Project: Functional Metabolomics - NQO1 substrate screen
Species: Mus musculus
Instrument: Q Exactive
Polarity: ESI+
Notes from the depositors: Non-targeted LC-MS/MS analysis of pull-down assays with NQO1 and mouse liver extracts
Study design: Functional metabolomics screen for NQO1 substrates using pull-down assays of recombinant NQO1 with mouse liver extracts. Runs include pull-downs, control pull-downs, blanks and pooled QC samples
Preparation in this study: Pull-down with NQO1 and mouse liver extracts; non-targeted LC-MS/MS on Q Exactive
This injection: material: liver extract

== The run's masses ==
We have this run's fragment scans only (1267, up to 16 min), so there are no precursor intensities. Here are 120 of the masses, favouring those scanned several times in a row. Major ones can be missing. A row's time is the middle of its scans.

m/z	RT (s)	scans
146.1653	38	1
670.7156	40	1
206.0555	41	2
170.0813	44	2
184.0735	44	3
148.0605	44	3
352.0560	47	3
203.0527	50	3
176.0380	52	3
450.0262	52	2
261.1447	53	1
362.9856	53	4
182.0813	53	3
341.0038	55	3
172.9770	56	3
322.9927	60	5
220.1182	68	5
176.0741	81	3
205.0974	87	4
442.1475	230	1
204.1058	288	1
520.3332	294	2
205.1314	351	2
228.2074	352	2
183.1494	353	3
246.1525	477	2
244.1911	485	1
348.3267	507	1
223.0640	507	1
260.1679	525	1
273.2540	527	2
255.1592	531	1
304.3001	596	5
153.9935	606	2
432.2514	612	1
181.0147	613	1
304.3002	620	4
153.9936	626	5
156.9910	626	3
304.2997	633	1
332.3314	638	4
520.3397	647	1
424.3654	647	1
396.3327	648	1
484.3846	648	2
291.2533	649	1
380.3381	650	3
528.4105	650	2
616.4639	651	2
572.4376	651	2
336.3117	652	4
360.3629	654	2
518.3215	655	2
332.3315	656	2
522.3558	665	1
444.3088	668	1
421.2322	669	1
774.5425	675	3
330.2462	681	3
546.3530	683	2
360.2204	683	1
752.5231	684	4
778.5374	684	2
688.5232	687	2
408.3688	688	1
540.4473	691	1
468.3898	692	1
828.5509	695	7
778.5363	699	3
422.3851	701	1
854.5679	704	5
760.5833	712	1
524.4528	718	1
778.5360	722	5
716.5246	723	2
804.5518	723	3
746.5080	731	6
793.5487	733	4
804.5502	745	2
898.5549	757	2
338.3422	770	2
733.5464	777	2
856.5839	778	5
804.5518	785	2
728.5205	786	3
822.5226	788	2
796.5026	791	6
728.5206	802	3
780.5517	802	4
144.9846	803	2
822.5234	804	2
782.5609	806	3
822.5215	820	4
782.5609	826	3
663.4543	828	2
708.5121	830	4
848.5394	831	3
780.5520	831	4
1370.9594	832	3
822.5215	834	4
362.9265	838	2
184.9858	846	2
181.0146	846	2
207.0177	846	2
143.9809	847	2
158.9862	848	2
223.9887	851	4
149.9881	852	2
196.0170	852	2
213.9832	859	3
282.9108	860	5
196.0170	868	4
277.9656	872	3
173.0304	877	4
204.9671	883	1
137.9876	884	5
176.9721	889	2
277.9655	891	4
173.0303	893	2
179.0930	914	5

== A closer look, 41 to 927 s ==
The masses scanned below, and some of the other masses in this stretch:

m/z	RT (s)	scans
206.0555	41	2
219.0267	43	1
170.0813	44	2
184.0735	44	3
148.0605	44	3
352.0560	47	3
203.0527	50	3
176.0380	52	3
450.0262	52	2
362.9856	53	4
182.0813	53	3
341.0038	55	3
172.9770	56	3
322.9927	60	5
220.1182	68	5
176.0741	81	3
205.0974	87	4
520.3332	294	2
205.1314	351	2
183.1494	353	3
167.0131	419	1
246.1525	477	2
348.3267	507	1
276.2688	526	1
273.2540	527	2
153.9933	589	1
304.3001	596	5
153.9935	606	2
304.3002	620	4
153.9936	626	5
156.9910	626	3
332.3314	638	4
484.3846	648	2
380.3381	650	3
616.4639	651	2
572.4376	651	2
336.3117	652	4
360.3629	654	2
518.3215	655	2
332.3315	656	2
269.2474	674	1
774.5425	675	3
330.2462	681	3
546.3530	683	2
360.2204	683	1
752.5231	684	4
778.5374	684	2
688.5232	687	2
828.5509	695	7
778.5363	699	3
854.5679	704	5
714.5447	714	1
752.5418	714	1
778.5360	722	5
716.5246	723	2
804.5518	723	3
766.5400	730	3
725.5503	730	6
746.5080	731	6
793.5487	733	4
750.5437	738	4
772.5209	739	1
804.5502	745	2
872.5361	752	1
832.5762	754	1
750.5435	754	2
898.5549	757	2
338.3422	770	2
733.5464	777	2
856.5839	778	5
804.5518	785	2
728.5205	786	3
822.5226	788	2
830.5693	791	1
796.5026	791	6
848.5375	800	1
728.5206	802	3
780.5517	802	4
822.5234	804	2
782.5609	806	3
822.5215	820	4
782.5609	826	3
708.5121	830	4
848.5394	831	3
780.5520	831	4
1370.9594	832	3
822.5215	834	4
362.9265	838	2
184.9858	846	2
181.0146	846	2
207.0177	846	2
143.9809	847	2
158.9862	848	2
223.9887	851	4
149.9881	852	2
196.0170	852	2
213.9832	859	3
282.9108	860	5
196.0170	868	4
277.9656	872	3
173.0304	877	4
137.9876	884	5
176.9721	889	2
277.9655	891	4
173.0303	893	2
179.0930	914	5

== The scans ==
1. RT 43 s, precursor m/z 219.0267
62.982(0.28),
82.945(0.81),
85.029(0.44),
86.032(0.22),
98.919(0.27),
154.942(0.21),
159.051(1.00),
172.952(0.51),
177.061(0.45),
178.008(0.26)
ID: Formula: undetermined. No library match.

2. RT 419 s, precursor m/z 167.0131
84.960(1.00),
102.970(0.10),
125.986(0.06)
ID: Likely inorganic or metal-containing ion.

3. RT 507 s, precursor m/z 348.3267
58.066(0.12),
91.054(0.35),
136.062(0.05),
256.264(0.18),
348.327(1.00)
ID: Fragments: 256.264 C16H34NO+, 91.054 C7H7+, 58.066 C3H8N+. C23H42NO+; most likely C23H42NO as [M]+. No structure assigned.
Structure candidates for C23H42NO [M]+, most likely first: 0.16 CCCCCCCCCCCCC(O)C[N+](C)(C)Cc1ccccc1 (in silico) | 0.84 none of these

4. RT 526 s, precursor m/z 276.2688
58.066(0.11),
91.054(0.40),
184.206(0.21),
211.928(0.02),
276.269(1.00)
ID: Peaks explained: 184.206 C12H26N+, 91.054 C7H7+, 58.066 C3H8N+. [M]+ of C19H34N; probably Benzyl-dimethyl-decylammonium, CCCCCCCCCC[N+](C)(C)Cc1ccccc1 or a near isomer.

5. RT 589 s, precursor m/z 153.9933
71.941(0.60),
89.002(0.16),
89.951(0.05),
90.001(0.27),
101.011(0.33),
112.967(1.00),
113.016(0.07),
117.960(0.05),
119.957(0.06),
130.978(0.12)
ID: Likely inorganic or metal-containing ion. This scan alone may not settle the call.

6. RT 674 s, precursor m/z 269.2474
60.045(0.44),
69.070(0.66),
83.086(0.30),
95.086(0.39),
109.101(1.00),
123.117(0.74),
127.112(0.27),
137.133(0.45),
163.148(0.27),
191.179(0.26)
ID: Assigned product ions: 123.117 C9H15+, 109.101 C8H13+, 69.070 C5H9+. C17H33O2+; most likely C17H32O2 as [M+H]+. No structure assigned.
Structure candidates for C17H32O2 [M+H]+, most likely first: 0.16 CC(O)CC1C(C)(O)CCC2C(C)(C)CCCC21C | 0.84 none of these

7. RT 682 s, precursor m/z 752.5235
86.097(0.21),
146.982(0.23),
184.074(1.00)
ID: Fragment formulas: 184.074 C5H15NO4P+, 86.097 C5H12N+. Tentative composition C42H75NO8P+.

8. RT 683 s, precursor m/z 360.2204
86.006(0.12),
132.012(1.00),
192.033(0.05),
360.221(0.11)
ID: Tentative formulas, best first: C18H34NO4S+ 0.83. Top candidate: [M+H]+ of C18H33NO4S. If C18H34NO4S+: peaks explained: 132.012 C4H6NO2S+, 86.006 C3H4NS+. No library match.

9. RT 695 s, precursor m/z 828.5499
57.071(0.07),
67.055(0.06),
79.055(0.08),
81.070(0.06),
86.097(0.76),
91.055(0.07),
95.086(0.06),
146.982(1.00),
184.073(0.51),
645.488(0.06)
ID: Assigned ions: 146.982 C2H5NaO4P+, 91.055 C7H7+, 86.097 C5H12N+, 81.070 C6H9+, 79.055 C6H7+, 57.071 C4H9+. Probably PC 38:6, C46H80NO8P, as [M+Na]+.

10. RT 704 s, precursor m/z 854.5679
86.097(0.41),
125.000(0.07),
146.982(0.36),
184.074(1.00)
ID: Tentative composition C48H82NNaO8P+. Another ion of the same compound would help confirm this.

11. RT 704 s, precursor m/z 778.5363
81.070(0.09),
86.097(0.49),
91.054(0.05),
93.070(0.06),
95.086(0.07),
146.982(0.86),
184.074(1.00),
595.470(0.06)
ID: Fragment formulas: 146.982 C2H5NaO4P+, 95.086 C7H11+, 93.070 C7H9+, 91.054 C7H7+, 86.097 C5H12N+, 81.070 C6H9+. Tentative composition C42H78NNaO8P+. Class: Glycerophospholipids.

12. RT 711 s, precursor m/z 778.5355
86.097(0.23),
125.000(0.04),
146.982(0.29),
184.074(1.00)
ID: Fragments: 146.982 C2H5NaO4P+, 86.097 C5H12N+. Ion formula C42H78NNaO8P+; adduct and structure open.

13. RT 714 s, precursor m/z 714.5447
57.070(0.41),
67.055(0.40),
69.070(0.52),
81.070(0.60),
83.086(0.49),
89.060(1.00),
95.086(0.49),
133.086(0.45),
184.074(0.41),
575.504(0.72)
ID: Formula: undetermined. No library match.

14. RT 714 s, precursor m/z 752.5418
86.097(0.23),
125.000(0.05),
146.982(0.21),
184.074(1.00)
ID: Tentative formulas, best first: C37H80NNaO10P+ 0.30. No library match.

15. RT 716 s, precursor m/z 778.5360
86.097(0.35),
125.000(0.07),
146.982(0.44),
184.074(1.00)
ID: Fragments: 146.982 C2H5NaO4P+, 86.097 C5H12N+. Ion formula C42H78NNaO8P+; adduct and structure open.

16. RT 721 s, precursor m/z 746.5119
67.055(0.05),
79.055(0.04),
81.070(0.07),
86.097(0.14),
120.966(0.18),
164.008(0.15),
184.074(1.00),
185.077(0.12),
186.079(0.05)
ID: Peaks explained: 164.008 C2H8NNaO4P+, 86.097 C5H12N+, 81.070 C6H9+, 79.055 C6H7+, 67.055 C5H7+. Tentative composition C41H74NNaO7P+.

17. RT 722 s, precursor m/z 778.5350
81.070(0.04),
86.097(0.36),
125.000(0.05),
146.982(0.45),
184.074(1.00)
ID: Assigned ions: 146.982 C2H5NaO4P+, 86.097 C5H12N+, 81.070 C6H9+. Ion formula C42H78NNaO8P+; adduct and structure open. Class: Glycerophospholipids.

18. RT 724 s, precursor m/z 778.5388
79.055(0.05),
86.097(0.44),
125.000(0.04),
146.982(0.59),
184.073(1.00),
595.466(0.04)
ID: Assigned product ions: 146.982 C2H5NaO4P+, 86.097 C5H12N+. Ion formula C42H78NNaO8P+; adduct and structure open.

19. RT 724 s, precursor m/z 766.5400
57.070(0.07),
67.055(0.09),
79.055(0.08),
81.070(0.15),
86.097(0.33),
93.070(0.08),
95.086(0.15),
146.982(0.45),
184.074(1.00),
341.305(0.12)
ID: Formula: undetermined. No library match.

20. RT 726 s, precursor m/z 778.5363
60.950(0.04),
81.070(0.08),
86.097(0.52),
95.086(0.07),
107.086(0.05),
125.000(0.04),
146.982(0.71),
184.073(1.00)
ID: Assigned ions: 146.982 C2H5NaO4P+, 95.086 C7H11+, 86.097 C5H12N+, 81.070 C6H9+. Ion formula C42H78NNaO8P+; adduct and structure open.

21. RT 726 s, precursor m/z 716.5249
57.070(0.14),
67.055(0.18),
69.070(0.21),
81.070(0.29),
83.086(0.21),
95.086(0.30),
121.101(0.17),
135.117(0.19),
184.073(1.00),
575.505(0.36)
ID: Peaks explained: 575.505 C37H67O4+, 184.073 C5H15NO4P+, 95.086 C7H11+, 81.070 C6H9+. Ion formula C39H75NO8P+; adduct and structure open. Class: Glycerophospholipids.

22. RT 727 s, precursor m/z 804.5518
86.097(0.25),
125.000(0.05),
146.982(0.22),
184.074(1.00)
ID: Peaks explained: 184.074 C5H15NO4P+, 86.097 C5H12N+. Probably PC 38:7, C46H78NO8P, as [M+H]+.

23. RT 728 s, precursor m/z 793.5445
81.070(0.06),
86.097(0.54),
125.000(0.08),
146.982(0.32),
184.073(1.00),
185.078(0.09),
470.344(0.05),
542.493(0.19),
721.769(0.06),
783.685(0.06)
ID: Formula: undetermined. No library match.

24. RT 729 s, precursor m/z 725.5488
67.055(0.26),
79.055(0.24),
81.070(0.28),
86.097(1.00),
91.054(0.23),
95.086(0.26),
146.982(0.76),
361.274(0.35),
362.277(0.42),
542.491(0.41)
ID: Formula: undetermined. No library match.

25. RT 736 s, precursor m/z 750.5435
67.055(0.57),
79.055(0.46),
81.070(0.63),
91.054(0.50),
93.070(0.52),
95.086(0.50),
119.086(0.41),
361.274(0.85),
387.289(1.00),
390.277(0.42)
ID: Ion formula C43H77NO7P+; adduct and structure open.

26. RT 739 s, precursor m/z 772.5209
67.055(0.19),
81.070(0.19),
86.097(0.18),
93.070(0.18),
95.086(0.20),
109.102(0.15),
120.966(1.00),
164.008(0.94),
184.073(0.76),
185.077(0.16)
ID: Formula: undetermined. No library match.

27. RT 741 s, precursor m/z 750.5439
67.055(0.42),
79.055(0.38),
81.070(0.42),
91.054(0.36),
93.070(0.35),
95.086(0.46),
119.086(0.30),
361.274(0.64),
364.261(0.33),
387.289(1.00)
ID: Fragments: 387.289 C25H39O3+, 361.274 C23H37O3+, 95.086 C7H11+, 81.070 C6H9+, 79.055 C6H7+, 67.055 C5H7+. Ion formula C43H77NO7P+; adduct and structure open. Class: Glycerophospholipids.

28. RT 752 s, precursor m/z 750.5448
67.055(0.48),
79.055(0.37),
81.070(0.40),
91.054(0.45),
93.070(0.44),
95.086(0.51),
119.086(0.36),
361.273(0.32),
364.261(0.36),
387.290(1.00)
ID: Level 3: C43H76NO7P | [M+H]+ | PE O-38:6 or isomer. Sum composition; the individual chains are not resolved.

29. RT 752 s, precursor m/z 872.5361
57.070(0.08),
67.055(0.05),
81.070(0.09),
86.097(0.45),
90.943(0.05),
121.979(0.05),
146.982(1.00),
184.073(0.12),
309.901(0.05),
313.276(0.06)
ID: Formula: undetermined. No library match.

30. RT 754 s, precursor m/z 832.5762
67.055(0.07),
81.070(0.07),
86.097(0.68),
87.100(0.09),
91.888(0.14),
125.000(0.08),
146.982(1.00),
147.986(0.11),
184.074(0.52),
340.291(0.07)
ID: Formula: undetermined. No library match.

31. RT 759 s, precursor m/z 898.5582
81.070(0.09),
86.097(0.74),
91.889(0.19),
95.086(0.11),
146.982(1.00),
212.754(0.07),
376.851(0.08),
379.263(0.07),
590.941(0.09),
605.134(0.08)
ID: Formula: undetermined. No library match.

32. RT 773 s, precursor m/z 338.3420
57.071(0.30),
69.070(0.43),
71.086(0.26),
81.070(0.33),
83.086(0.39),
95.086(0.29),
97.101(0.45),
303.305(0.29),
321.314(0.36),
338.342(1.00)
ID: Peaks explained: 97.101 C7H13+, 83.086 C6H11+, 81.070 C6H9+, 69.070 C5H9+. [M+H]+ of FA 22:1 amide, C22H43NO; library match, given at the level the spectrum supports.

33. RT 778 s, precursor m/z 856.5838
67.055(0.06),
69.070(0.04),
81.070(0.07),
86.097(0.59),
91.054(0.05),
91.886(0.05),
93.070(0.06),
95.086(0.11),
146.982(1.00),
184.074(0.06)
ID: Peaks explained: 146.982 C2H5NaO4P+, 95.086 C7H11+, 93.070 C7H9+, 86.097 C5H12N+, 81.070 C6H9+, 67.055 C5H7+. Probably PC 40:6, C48H84NO8P, as [M+Na]+.

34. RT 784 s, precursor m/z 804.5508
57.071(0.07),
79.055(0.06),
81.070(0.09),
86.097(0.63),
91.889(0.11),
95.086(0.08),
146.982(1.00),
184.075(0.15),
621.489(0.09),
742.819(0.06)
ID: Peaks explained: 621.489 C41H65O4+, 146.982 C2H5NaO4P+, 95.086 C7H11+, 86.097 C5H12N+, 81.070 C6H9+, 57.071 C4H9+. C44H80NNaO8P+; most likely C44H80NO8P as [M+Na]+. No structure assigned.

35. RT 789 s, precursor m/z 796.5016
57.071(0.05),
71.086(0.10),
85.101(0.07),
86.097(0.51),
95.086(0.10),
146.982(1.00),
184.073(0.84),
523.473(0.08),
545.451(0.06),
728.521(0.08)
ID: Formula: undetermined. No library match.

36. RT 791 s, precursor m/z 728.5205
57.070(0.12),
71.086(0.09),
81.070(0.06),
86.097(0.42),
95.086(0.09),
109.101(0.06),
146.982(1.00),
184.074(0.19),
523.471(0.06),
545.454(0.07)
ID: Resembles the [M+Na]+ spectrum of PC 28:0 (m/z 700.4888); the precursor differs by +C2H4. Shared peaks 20, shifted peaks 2. So [M+Na]+ of C38H76NO8P. Reads as C2H4 more (chain two carbons longer, or two methyls).

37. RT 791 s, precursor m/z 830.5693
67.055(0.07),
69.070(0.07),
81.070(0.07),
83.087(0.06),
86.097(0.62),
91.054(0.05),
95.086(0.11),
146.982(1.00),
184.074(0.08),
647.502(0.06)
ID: Assigned product ions: 146.982 C2H5NaO4P+, 95.086 C7H11+, 86.097 C5H12N+, 69.070 C5H9+. C46H82NNaO8P+; most likely C46H82NO8P as [M+Na]+. No structure assigned.

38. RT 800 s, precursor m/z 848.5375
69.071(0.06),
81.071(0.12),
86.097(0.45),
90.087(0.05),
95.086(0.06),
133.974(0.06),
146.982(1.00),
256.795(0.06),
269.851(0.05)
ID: Formula: undetermined. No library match.

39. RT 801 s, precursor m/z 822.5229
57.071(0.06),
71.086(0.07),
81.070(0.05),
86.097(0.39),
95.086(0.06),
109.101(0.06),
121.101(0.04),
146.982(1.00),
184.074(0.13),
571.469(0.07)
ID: Formula: undetermined. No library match.

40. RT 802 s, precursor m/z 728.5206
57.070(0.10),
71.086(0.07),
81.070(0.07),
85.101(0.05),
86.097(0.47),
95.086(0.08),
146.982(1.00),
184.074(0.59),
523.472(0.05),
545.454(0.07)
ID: Fragment formulas: 146.982 C2H5NaO4P+, 86.097 C5H12N+, 57.070 C4H9+. Tentative composition C38H76NNaO8P+. Class: Glycerophospholipids.

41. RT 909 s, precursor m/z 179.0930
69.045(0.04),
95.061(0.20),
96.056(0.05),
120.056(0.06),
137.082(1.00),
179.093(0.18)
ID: Fragments: 137.082 C6H9N4+, 120.056 C6H6N3+, 95.061 C5H7N2+. Ion formula C8H11N4O+; adduct and structure open.

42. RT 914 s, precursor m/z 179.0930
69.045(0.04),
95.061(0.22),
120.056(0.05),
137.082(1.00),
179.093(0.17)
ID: Peaks explained: 137.082 C6H9N4+, 120.056 C6H6N3+, 95.061 C5H7N2+, 69.045 C3H5N2+. Ion formula C8H11N4O+; adduct and structure open.

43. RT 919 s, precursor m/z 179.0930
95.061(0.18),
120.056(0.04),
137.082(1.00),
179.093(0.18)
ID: Fragment formulas: 137.082 C6H9N4+, 95.061 C5H7N2+. Ion formula C8H11N4O+; adduct and structure open.

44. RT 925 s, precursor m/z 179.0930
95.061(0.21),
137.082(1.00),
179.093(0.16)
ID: Assigned product ions: 137.082 C6H9N4+, 95.061 C5H7N2+. Ion formula C8H11N4O+; adduct and structure open.

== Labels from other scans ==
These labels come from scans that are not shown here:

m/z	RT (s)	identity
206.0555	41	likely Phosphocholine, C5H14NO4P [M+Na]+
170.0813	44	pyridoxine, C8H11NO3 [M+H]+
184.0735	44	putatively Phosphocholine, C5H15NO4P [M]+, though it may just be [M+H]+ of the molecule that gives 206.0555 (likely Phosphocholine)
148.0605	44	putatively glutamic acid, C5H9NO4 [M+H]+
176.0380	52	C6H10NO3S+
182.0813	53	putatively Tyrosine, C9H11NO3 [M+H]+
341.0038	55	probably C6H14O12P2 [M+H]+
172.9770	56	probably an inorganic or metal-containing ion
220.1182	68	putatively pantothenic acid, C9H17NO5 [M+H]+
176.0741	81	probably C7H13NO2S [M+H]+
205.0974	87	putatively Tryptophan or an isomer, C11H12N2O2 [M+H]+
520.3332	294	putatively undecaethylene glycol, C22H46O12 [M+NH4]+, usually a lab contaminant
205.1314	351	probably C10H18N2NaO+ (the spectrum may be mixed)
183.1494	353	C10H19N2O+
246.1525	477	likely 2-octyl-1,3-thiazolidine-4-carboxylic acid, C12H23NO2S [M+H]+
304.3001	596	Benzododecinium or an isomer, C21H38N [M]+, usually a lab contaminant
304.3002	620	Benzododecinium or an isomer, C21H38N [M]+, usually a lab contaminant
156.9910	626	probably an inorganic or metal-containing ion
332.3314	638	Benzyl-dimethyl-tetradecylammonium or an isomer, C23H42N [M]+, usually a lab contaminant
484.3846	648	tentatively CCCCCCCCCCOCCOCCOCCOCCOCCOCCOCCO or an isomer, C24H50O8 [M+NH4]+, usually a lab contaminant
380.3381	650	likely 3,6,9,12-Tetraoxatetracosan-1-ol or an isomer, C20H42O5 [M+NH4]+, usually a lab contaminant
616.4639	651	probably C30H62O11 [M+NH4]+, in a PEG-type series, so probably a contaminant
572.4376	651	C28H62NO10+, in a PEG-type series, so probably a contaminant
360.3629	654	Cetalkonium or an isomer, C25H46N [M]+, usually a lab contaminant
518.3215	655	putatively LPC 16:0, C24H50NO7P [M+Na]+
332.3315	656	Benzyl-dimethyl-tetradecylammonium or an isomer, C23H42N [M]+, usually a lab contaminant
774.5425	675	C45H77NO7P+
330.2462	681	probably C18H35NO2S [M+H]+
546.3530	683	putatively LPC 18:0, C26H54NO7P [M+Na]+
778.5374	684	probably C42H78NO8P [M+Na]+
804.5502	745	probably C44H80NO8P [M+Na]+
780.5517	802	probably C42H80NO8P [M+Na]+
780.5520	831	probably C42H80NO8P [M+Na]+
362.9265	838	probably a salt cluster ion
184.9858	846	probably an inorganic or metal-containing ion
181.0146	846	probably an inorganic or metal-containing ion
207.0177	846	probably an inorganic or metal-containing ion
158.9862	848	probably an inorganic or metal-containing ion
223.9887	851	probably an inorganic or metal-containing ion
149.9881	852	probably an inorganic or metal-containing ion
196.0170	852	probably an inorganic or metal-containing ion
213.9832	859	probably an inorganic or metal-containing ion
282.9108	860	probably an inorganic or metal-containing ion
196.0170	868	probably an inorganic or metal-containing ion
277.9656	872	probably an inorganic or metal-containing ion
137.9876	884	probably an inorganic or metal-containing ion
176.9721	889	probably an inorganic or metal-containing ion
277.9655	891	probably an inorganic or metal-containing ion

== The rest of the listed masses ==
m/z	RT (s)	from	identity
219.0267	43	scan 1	not assigned
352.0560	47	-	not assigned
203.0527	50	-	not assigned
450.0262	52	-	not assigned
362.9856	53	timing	probably [M+Na]+ of the molecule that gives 341.0038 (C6H14O12P2)
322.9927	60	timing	probably [M+H-H2O]+ of the molecule that gives 341.0038 (C6H14O12P2)
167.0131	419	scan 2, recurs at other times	probably an inorganic or metal-containing ion (perhaps background, or a peak's tail)
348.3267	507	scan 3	probably C23H42NO [M]+
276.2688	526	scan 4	likely Benzyl-dimethyl-decylammonium or an isomer, C19H34N [M]+, usually a lab contaminant
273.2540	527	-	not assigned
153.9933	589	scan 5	probably an inorganic or metal-containing ion
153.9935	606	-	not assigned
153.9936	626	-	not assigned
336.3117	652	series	probably an ethoxylated polymer, in a series 44.026 Da apart in neutral mass
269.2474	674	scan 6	probably C17H32O2 [M+H]+
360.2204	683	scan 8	not assigned
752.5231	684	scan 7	tentatively C42H75NO8P+
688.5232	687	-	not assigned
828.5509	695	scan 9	likely PC 38:6, C46H80NO8P [M+Na]+
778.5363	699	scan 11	tentatively C42H78NNaO8P+
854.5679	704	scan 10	tentatively C48H82NNaO8P+
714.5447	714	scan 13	not assigned
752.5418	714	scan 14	not assigned
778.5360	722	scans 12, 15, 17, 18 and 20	C42H78NNaO8P+
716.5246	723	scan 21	C39H75NO8P+
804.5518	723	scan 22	likely PC 38:7, C46H78NO8P [M+H]+
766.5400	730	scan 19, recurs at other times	not assigned (perhaps background, or a peak's tail)
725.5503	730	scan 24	not assigned
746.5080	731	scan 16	tentatively C41H74NNaO7P+
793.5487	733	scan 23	not assigned
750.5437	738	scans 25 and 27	C43H77NO7P+
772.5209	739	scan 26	not assigned
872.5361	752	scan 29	not assigned
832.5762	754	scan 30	not assigned
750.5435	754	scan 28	tentatively PE O-38:6 or an isomer, C43H76NO7P [M+H]+
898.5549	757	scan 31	not assigned
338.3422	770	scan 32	putatively FA 22:1 amide, C22H43NO [M+H]+, usually a lab contaminant
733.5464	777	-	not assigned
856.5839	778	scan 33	likely PC 40:6, C48H84NO8P [M+Na]+
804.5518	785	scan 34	probably C44H80NO8P [M+Na]+
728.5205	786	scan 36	probably C38H76NO8P [M+Na]+
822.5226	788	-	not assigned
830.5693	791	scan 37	probably C46H82NO8P [M+Na]+
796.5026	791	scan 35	not assigned
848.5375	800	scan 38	not assigned
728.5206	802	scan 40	tentatively C38H76NNaO8P+
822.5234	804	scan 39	not assigned
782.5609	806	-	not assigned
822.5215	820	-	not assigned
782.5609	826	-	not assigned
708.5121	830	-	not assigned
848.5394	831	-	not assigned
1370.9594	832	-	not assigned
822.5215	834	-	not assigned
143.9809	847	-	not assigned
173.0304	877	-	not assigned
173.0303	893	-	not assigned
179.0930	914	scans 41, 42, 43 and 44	C8H11N4O+

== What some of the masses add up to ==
- At 55 s, 3 masses probably come from one molecule, C6H14O12P2: 341.0038 [M+H]+, 362.9856 [M+Na]+ and 322.9927 [M+H-H2O]+.